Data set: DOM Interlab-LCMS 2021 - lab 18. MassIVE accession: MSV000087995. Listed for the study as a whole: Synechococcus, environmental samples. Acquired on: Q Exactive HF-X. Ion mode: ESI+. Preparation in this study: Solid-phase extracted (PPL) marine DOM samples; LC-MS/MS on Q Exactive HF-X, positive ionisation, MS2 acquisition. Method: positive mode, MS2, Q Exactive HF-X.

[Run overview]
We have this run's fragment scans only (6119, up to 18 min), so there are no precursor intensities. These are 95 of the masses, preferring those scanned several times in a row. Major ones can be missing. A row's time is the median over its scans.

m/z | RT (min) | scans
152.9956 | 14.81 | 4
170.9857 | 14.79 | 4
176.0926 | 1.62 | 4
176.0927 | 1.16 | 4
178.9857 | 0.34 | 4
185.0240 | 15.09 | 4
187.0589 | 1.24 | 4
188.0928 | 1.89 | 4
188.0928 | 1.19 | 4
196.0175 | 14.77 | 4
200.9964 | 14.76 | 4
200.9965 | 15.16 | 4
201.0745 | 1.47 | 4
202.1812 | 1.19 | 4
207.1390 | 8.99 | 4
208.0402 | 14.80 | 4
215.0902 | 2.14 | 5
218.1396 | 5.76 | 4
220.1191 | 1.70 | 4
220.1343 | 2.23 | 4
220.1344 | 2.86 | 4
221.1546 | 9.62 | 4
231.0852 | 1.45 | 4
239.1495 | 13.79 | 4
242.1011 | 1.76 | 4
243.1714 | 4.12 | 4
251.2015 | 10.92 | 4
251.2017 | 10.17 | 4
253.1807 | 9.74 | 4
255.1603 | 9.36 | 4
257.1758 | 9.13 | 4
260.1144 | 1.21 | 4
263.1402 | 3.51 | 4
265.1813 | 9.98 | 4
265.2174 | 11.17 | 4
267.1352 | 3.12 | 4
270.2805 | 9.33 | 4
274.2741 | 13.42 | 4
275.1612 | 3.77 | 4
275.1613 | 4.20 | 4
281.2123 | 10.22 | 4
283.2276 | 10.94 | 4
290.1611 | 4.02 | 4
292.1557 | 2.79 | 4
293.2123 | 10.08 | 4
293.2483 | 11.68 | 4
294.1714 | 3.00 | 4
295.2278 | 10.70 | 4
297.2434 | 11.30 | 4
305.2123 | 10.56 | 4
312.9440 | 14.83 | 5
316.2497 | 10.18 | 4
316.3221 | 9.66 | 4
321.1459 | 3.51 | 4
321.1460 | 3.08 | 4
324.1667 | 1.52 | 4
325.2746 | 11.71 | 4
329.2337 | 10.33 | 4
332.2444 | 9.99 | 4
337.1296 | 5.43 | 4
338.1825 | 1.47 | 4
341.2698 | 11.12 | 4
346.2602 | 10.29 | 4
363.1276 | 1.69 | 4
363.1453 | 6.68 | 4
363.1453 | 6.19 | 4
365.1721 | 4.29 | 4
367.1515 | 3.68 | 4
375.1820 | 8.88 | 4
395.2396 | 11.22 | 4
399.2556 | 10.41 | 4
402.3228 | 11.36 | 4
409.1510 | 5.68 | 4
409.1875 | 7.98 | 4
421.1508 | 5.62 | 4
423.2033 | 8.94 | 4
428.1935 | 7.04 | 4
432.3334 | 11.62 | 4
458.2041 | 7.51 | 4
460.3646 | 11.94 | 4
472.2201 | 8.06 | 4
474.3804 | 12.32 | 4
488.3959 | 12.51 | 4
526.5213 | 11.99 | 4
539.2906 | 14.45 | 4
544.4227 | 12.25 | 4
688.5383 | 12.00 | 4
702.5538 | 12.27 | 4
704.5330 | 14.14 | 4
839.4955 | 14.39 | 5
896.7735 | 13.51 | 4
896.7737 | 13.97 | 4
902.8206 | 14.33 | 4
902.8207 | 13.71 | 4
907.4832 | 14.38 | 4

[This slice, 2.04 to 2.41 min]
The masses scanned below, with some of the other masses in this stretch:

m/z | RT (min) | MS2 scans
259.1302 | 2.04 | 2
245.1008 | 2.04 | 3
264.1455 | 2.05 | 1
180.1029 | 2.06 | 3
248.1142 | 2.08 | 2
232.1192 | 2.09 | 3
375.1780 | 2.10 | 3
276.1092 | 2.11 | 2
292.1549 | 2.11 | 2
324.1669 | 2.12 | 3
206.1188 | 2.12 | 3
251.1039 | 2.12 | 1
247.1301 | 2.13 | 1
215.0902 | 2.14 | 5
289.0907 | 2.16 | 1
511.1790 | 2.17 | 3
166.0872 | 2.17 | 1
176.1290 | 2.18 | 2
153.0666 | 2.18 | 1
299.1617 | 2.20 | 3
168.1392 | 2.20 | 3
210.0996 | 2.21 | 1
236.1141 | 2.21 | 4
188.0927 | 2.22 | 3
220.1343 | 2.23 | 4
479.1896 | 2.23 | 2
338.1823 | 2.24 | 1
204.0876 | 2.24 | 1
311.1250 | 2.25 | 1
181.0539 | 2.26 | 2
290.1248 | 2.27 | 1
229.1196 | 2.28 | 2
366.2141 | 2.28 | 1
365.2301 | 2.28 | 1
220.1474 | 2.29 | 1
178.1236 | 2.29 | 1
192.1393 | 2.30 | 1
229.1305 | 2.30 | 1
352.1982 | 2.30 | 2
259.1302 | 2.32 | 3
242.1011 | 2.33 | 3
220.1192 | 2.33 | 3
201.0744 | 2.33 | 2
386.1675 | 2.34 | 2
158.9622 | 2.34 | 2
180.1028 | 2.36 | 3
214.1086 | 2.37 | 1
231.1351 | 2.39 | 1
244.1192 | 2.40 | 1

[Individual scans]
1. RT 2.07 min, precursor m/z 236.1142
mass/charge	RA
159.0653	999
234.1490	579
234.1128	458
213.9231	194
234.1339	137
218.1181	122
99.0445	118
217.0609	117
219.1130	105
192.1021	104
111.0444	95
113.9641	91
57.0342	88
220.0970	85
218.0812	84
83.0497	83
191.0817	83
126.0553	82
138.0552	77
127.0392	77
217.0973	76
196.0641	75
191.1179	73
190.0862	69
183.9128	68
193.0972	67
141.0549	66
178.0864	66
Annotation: Tentative composition C9H18NO6+. This scan alone may not settle the call.

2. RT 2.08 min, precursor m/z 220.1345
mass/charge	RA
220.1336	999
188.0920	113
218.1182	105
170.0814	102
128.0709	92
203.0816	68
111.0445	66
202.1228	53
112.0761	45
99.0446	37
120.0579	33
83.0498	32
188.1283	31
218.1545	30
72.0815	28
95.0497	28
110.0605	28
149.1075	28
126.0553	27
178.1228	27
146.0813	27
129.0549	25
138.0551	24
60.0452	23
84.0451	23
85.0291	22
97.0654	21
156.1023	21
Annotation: Tentative composition C13H18NO2+. Estimated probability 0.72.
Peak formulas, by exact mass:
  220.1336: precursor
  202.1228: C13H16NO+ loss of H2O
  178.1228: C11H16NO+ loss of C2H2O
  156.1023: C8H14NO2+ loss of C5H4
  138.0551: C7H8NO2+ loss of C6H10
  128.0709: C6H10NO2+ loss of C7H8
  126.0553: C6H8NO2+ loss of C7H10
  120.0579: C8H8O+•
  112.0761: C6H10NO+ loss of C7H8O
  111.0445: C6H7O2+ loss of C7H11N
  110.0605: C6H8NO+ loss of C7H10O
  99.0446: C5H7O2+ loss of C8H11N
  97.0654: C6H9O+ loss of C7H9NO
  95.0497: C6H7O+ loss of C7H11NO
  85.0291: C4H5O2+ loss of C9H13N
  84.0451: C4H6NO+ loss of C9H12O
  83.0498: C5H7O+ loss of C8H11NO
  72.0815: C4H10N+ loss of C9H8O2
  60.0452: C2H6NO+ loss of C11H12O

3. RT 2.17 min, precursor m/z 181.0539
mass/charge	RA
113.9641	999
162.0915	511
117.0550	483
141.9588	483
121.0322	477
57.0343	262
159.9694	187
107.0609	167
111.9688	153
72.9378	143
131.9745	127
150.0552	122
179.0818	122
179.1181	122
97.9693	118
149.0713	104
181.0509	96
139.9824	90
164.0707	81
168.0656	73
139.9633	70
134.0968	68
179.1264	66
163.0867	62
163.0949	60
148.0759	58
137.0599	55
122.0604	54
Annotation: Losses from the precursor: C2H4O2 to 121.0322. By mass alone: 117.0550 C5H9O3+, 107.0609 C6H7N2+, 57.0343 C3H5O+. Formula: undetermined. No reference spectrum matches.

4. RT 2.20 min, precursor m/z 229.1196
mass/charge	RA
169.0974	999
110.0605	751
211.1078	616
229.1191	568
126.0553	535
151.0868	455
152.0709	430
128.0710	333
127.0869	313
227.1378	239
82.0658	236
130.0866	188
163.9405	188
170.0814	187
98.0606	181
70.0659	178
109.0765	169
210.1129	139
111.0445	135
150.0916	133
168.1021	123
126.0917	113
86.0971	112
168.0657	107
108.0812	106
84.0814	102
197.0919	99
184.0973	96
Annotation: The ion is C10H17N2O4+. Estimated probability 1.00.
Peak formulas, by exact mass:
  229.1191: precursor
  211.1078: C10H15N2O3+ loss of H2O
  197.0919: C9H13N2O3+ loss of CH4O
  184.0973: C9H14NO3+ loss of CH3NO
  170.0814: C8H12NO3+ loss of C2H5NO
  169.0974: C8H13N2O2+ loss of C2H4O2
  168.1021: C9H14NO2+ loss of CH3NO2
  168.0657: C8H10NO3+ loss of C2H7NO
  152.0709: C8H10NO2+ loss of C2H7NO2
  151.0868: C8H11N2O+ loss of C2H6O3
  150.0916: C9H12NO+ loss of CH5NO3
  130.0866: C6H12NO2+ loss of C4H5NO2
  128.0710: C6H10NO2+ loss of C4H7NO2
  127.0869: C6H11N2O+ loss of C4H6O3
  126.0917: C7H12NO+ loss of C3H5NO3
  126.0553: C6H8NO2+ loss of C4H9NO2
  111.0445: C6H7O2+ loss of C4H10N2O2
  110.0605: C6H8NO+ loss of C4H9NO3
  109.0765: C6H9N2+ loss of C4H8O4
  108.0812: C7H10N+ loss of C3H7NO4
  98.0606: C5H8NO+ loss of C5H9NO3
  86.0971: C5H12N+ loss of C5H5NO4
  84.0814: C5H10N+ loss of C5H7NO4
  82.0658: C5H8N+ loss of C5H9NO4
  70.0659: C4H8N+ loss of C6H9NO4

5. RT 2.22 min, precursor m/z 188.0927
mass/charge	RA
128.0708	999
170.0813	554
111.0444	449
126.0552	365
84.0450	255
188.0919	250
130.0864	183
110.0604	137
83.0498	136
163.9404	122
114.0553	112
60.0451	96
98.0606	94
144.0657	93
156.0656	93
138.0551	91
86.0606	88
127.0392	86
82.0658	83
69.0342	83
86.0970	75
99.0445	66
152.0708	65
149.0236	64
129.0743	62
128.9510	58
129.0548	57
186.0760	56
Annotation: The ion is C8H14NO4+. Estimated probability 1.00.
Peak formulas, by exact mass:
  188.0919: precursor
  170.0813: C8H12NO3+ loss of H2O
  156.0656: C7H10NO3+ loss of CH4O
  152.0708: C8H10NO2+ loss of 2 H2O
  144.0657: C6H10NO3+ loss of C2H4O
  138.0551: C7H8NO2+
  130.0864: C6H12NO2+ loss of C2H2O2
  129.0548: C6H9O3+ loss of C2H5NO
  128.0708: C6H10NO2+ loss of C2H4O2
  127.0392: C6H7O3+ loss of C2H7NO
  126.0552: C6H8NO2+ loss of C2H6O2
  114.0553: C5H8NO2+ loss of C3H6O2
  111.0444: C6H7O2+ loss of C2H7NO2
  110.0604: C6H8NO+ loss of C2H6O3
  99.0445: C5H7O2+ loss of C3H7NO2
  98.0606: C5H8NO+ loss of C3H6O3
  86.0970: C5H12N+ loss of C3H2O4
  86.0606: C4H8NO+ loss of C4H6O3
  84.0450: C4H6NO+ loss of C4H8O3
  83.0498: C5H7O+ loss of C3H7NO3
  82.0658: C5H8N+ loss of C3H6O4
  69.0342: C4H5O+ loss of C4H9NO3
  60.0451: C2H6NO+ loss of C6H8O3

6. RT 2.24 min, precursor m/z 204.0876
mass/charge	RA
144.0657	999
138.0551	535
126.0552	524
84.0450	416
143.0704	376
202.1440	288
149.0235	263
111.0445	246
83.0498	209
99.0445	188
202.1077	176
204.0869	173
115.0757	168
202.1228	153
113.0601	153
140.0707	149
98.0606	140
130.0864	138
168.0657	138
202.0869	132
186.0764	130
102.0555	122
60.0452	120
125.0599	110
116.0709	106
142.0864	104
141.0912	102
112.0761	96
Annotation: The ion is C8H14NO5+. Estimated probability 0.99.
Peak formulas, by exact mass:
  204.0869: precursor
  186.0764: C8H12NO4+ loss of H2O
  168.0657: C8H10NO3+ loss of 2 H2O
  144.0657: C6H10NO3+ loss of C2H4O2
  143.0704: C7H11O3+ loss of CH3NO2
  142.0864: C7H12NO2+ loss of CH2O3
  140.0707: C7H10NO2+ loss of CH2O2 + H2O
  138.0551: C7H8NO2+
  130.0864: C6H12NO2+ loss of C2H2O3
  126.0552: C6H8NO2+ loss of C2H6O3
  125.0599: C7H9O2+ loss of CH5NO3
  116.0709: C5H10NO2+ loss of C3H4O3
  115.0757: C6H11O2+ loss of C2H3NO3
  113.0601: C6H9O2+ loss of C2H5NO3
  112.0761: C6H10NO+ loss of C2H4O4
  111.0445: C6H7O2+ loss of C2H7NO3
  102.0555: C4H8NO2+ loss of C4H6O3
  99.0445: C5H7O2+ loss of C3H7NO3
  98.0606: C5H8NO+ loss of C3H6O4
  84.0450: C4H6NO+ loss of C4H8O4
  83.0498: C5H7O+ loss of C3H7NO4
  60.0452: C2H6NO+ loss of C6H8O4
Candidates for C8H13NO5 [M+H]+, with the chance of each:
  CC1=NC2C(O1)OC(CO)C(O)C2O (6%)
  N2-Acetyl-aminoadipate, CC(=O)NC(CCCC(=O)O)C(=O)O (6%)
  CC(=O)NC1C2OCC(O2)C(O)C1O (4%)
  other (84%)

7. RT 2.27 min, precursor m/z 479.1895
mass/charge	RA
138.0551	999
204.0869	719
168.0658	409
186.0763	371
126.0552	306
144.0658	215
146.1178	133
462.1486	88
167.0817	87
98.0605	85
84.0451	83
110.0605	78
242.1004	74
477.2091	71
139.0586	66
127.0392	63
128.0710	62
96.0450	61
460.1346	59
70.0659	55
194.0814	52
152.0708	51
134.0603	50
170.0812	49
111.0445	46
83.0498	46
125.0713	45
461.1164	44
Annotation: [M+H-H2O]+ of C19H32N2O13; probably (NAG)(NAM)-None, CC(=O)NC1C(OC2C(CO)OC(O)C(NC(C)=O)C2OC(C)C(=O)O)OC(CO)C(O)C1O or a near isomer. Estimated probability 0.78.
Peak formulas, by exact mass:
  204.0869: C8H14NO5+
  194.0814: C10H12NO3+
  186.0763: C8H12NO4+
  170.0812: C8H12NO3+
  168.0658: C8H10NO3+
  167.0817: C8H11N2O2+
  152.0708: C8H10NO2+
  146.1178: C7H16NO2+
  144.0658: C6H10NO3+
  138.0551: C7H8NO2+
  134.0603: C8H8NO+
  128.0710: C6H10NO2+
  127.0392: C6H7O3+
  126.0552: C6H8NO2+
  125.0713: C6H9N2O+
  111.0445: C6H7O2+
  110.0605: C6H8NO+
  98.0605: C5H8NO+
  96.0450: C5H6NO+
  84.0451: C4H6NO+
  83.0498: C5H7O+
  70.0659: C4H8N+
Candidates, with the chance of each:
  (NAG)(NAM)-None, CC(=O)NC1C(OC2C(CO)OC(O)C(NC(C)=O)C2OC(C)C(=O)O)OC(CO)C(O)C1O as [M+H-H2O]+ (46%)
  (NAG)(anNAM)-None, CC(=O)NC1C(OC2C3COC(O3)C(NC(C)=O)C2OC(C)C(=O)O)OC(CO)C(O)C1O as [M+H]+ (7%)
  beta-MurNAc-(1->4)-GlcpNAc, CC(=O)NC1C(O)OC(CO)C(OC2OC(CO)C(O)C(OC(C)C(=O)O)C2NC(C)=O)C1O as [M+H-H2O]+ (7%)
  CC(=O)NC1C(OC(=O)C(C)OC2C(O)C(CO)OC(O)C2NC(C)=O)OC(CO)C(O)C1O as [M+H-H2O]+ (3%)
  other (37%)

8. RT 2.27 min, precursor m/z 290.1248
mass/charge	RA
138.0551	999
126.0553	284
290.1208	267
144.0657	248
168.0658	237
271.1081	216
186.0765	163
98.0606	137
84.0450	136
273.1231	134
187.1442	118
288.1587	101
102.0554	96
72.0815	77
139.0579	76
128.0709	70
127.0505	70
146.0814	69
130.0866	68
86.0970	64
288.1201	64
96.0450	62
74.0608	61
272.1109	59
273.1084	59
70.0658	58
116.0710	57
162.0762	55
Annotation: Likely formula C12H19NO7 ([M+H]+, ion C12H20NO7+). Estimated probability 0.86.
Peak formulas, by exact mass:
  290.1208: precursor
  186.0765: C8H12NO4+ loss of C4H8O3
  168.0658: C8H10NO3+ loss of C4H10O4
  162.0762: C6H12NO4+ loss of C6H8O3
  146.0814: C6H12NO3+ loss of C6H8O4
  144.0657: C6H10NO3+ loss of C6H10O4
  138.0551: C7H8NO2+ loss of C5H12O5
  130.0866: C6H12NO2+ loss of C6H8O5
  128.0709: C6H10NO2+ loss of C6H10O5
  126.0553: C6H8NO2+ loss of C6H12O5
  116.0710: C5H10NO2+ loss of C7H10O5
  102.0554: C4H8NO2+ loss of C8H12O5
  98.0606: C5H8NO+ loss of C7H12O6
  96.0450: C5H6NO+ loss of C7H14O6
  86.0970: C5H12N+
  84.0450: C4H6NO+
  74.0608: C3H8NO+
  72.0815: C4H10N+
  70.0658: C4H8N+

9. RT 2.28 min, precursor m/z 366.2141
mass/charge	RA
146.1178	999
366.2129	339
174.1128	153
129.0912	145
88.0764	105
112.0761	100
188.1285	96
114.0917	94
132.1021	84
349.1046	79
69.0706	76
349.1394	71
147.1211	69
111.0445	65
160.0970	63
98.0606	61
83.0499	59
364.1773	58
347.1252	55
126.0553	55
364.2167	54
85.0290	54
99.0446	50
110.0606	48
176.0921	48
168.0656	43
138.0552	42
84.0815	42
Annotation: Tentative formulas, best first: C16H32NO8+, score 0.54. Under C16H32NO8+: assigned ions: 188.1285 C9H18NO3+, 176.0921 C7H14NO4+, 174.1128 C8H16NO3+, 168.0656 C8H10NO3+, 160.0970 C7H14NO3+, 129.0912 C7H13O2+, 111.0445 C6H7O2+, 99.0446 C5H7O2+, 85.0290 C4H5O2+, 83.0499 C5H7O+, 69.0706 C5H9+. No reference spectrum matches.

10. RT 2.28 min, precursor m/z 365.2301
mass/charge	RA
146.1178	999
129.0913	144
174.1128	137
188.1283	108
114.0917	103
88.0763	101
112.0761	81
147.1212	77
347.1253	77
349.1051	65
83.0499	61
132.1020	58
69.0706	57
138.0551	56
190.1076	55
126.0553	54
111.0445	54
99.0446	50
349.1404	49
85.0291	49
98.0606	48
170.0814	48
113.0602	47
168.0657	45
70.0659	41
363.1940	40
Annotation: By mass alone: 112.0761 C6H10NO+, 111.0445 C6H7O2+, 99.0446 C5H7O2+, 88.0763 C4H10NO+, 83.0499 C5H7O+, 69.0706 C5H9+. Tentative formulas, best first: C16H33N2O7+, score 0.29. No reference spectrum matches.

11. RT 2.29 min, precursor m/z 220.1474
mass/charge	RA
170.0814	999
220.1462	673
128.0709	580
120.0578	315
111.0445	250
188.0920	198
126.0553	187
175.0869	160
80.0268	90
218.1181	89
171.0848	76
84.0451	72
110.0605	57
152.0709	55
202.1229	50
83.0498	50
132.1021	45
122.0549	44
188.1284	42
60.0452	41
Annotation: Tentative composition C11H23ClNO+. This spectrum alone may not be enough to confirm it.

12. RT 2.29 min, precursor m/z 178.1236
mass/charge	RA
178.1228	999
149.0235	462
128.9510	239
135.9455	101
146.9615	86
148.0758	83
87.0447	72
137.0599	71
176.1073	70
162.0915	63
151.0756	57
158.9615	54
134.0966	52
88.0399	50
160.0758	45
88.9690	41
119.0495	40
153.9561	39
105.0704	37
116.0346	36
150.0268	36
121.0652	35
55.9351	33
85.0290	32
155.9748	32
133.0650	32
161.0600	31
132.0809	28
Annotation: Tentative composition C11H16NO+.

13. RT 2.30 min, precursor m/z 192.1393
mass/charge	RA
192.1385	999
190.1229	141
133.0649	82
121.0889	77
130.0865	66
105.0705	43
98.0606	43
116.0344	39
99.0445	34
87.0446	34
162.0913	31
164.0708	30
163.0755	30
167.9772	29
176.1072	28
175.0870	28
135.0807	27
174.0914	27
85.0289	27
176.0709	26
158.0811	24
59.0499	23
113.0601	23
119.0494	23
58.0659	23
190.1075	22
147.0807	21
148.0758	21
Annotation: Tentative composition C12H18NO+.

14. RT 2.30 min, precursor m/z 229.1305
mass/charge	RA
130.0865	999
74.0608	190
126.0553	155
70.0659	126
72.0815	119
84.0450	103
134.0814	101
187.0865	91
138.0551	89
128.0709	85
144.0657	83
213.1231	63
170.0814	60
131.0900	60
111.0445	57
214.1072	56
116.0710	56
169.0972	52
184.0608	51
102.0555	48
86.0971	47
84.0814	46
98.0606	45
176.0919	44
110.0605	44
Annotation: Tentative composition C9H17N4O3+. This spectrum alone may not be enough to confirm it. Estimated probability 0.66.
Peak formulas, by exact mass:
  170.0814: C8H12NO3+ loss of CH5N3
  169.0972: C8H13N2O2+ loss of CH4N2O
  144.0657: C6H10NO3+ loss of C3H7N3
  138.0551: C7H8NO2+ loss of C2H9N3O
  134.0814: C5H12NO3+ loss of C4H5N3
  130.0865: C6H12NO2+ loss of C3H5N3O
  128.0709: C6H10NO2+ loss of C3H7N3O
  126.0553: C6H8NO2+ loss of C3H9N3O
  116.0710: C5H10NO2+ loss of C4H7N3O
  111.0445: C6H7O2+ loss of C3H10N4O
  110.0605: C6H8NO+ loss of C3H9N3O2
  102.0555: C4H8NO2+ loss of C5H9N3O
  98.0606: C5H8NO+ loss of C4H9N3O2
  86.0971: C5H12N+ loss of C4H5N3O3
  84.0814: C5H10N+ loss of C4H7N3O3
  84.0450: C4H6NO+ loss of C5H11N3O2
  74.0608: C3H8NO+ loss of C6H9N3O2
  72.0815: C4H10N+ loss of C5H7N3O3
  70.0659: C4H8N+ loss of C5H9N3O3

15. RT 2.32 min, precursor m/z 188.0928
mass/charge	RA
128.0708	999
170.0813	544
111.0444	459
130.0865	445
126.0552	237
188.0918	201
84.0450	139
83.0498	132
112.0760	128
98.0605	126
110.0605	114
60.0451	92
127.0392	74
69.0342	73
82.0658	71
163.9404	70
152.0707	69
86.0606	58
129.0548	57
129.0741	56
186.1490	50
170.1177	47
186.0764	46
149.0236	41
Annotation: The ion is C8H14NO4+. Estimated probability 1.00.
Peak formulas, by exact mass:
  188.0918: precursor
  170.0813: C8H12NO3+ loss of H2O
  152.0707: C8H10NO2+ loss of 2 H2O
  130.0865: C6H12NO2+ loss of C2H2O2
  129.0548: C6H9O3+ loss of C2H5NO
  128.0708: C6H10NO2+ loss of C2H4O2
  127.0392: C6H7O3+ loss of C2H7NO
  126.0552: C6H8NO2+ loss of C2H6O2
  112.0760: C6H10NO+ loss of C2H4O3
  111.0444: C6H7O2+ loss of C2H7NO2
  110.0605: C6H8NO+ loss of C2H6O3
  98.0605: C5H8NO+ loss of C3H6O3
  86.0606: C4H8NO+ loss of C4H6O3
  84.0450: C4H6NO+ loss of C4H8O3
  83.0498: C5H7O+ loss of C3H7NO3
  82.0658: C5H8N+ loss of C3H6O4
  69.0342: C4H5O+ loss of C4H9NO3
  60.0451: C2H6NO+ loss of C6H8O3

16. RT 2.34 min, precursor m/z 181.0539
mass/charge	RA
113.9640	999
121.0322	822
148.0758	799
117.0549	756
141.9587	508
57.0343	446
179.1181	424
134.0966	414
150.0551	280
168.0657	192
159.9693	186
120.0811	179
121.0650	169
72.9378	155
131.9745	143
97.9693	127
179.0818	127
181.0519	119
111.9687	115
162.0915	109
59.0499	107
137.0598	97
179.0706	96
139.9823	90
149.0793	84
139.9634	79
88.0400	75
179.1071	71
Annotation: Losses from the precursor: C2H4O2 to 121.0322. By mass alone: 120.0811 C8H10N+, 117.0549 C5H9O3+, 59.0499 C3H7O+, 57.0343 C3H5O+. Commonly read as 120.0811 (phenylalanine immonium), though other structures fit. Formula: undetermined. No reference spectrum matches.

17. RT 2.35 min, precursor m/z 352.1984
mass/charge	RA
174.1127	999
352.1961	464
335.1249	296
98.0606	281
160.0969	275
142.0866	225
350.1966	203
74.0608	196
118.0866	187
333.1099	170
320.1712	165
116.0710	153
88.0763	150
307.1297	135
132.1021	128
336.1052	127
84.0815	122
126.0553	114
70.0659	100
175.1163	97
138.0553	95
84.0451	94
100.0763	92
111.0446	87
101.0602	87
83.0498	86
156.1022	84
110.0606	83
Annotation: Losses from the precursor: CH4O to 320.1712. By mass alone: 118.0866 C5H12NO2+, 116.0710 C5H10NO2+, 111.0446 C6H7O2+, 110.0606 C6H8NO+, 101.0602 C5H9O2+, 100.0763 C5H10NO+, 98.0606 C5H8NO+, 88.0763 C4H10NO+, 84.0815 C5H10N+, 84.0451 C4H6NO+, 83.0498 C5H7O+, 74.0608 C3H8NO+, 70.0659 C4H8N+. Tentative formulas, best first: C15H30NO8+, score 0.24. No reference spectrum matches.

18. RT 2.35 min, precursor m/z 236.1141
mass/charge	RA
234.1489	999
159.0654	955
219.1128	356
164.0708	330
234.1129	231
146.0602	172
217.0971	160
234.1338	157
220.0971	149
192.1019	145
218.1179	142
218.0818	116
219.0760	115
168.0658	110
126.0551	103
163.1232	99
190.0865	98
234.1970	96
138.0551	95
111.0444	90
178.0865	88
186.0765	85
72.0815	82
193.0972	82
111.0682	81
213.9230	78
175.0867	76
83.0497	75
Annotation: The ion is C9H18NO6+. This scan alone may not settle the call.

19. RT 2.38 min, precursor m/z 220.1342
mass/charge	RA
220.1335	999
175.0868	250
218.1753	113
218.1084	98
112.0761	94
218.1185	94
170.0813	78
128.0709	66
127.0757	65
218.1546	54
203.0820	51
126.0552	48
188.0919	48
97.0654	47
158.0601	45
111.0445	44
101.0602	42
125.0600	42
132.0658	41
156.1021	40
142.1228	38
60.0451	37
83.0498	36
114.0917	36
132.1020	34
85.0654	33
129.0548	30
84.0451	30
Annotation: The ion is C13H18NO2+. This scan alone may not settle the call.

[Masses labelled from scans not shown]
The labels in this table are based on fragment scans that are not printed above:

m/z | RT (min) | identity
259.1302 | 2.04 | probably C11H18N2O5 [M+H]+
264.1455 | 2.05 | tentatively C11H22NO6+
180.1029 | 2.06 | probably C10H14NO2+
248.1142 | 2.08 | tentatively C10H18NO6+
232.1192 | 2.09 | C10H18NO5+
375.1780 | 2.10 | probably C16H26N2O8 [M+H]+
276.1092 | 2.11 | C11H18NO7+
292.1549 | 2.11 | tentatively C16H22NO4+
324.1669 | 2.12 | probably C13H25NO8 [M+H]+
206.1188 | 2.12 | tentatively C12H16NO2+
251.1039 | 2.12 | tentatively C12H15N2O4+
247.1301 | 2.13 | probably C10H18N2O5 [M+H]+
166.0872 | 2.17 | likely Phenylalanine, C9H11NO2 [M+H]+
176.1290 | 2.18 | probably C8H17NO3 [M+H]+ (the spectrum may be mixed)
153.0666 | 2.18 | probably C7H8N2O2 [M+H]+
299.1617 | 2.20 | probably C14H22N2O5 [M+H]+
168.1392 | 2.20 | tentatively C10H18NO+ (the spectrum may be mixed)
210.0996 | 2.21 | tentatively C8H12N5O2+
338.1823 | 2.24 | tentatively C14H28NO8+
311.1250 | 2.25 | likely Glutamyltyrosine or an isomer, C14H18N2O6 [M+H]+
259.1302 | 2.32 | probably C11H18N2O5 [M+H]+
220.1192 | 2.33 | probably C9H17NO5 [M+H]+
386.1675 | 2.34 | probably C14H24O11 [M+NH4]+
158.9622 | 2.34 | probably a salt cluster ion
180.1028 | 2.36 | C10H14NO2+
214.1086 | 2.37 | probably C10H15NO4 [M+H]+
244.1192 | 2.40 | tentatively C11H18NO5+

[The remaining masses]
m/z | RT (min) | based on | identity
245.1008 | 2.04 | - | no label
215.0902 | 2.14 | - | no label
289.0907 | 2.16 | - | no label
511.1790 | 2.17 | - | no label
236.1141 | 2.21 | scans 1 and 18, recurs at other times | tentatively C9H18NO6+ (perhaps background, or a peak's tail)
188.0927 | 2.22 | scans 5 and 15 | C8H14NO4+
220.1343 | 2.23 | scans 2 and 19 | tentatively C13H18NO2+
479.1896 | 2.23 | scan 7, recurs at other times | likely (NAG)(NAM)-None or an isomer, C19H32N2O13 [M+H-H2O]+ (perhaps background, or a peak's tail)
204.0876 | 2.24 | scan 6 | C8H14NO5+
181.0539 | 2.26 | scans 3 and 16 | no label
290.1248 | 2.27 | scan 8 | probably C12H19NO7 [M+H]+
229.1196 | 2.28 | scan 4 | C10H17N2O4+
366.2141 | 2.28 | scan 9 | no label
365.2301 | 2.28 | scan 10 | no label
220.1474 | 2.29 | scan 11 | tentatively C11H23ClNO+
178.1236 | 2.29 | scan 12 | tentatively C11H16NO+
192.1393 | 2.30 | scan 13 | tentatively C12H18NO+
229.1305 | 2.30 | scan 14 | tentatively C9H17N4O3+
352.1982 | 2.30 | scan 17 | no label
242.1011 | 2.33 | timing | probably [M+Na]+ of the molecule that gives 220.1192 (C9H17NO5)
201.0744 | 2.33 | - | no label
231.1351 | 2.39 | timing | probably [M+NH4]+ of the molecule that gives 214.1086 (C10H15NO4)

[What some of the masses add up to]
- At 2.33 min, 2 masses probably come from one molecule, C9H17NO5: 220.1192 [M+H]+ and 242.1011 [M+Na]+.
- At 2.37 min, 2 masses probably come from one molecule, C10H15NO4: 214.1086 [M+H]+ and 231.1351 [M+NH4]+.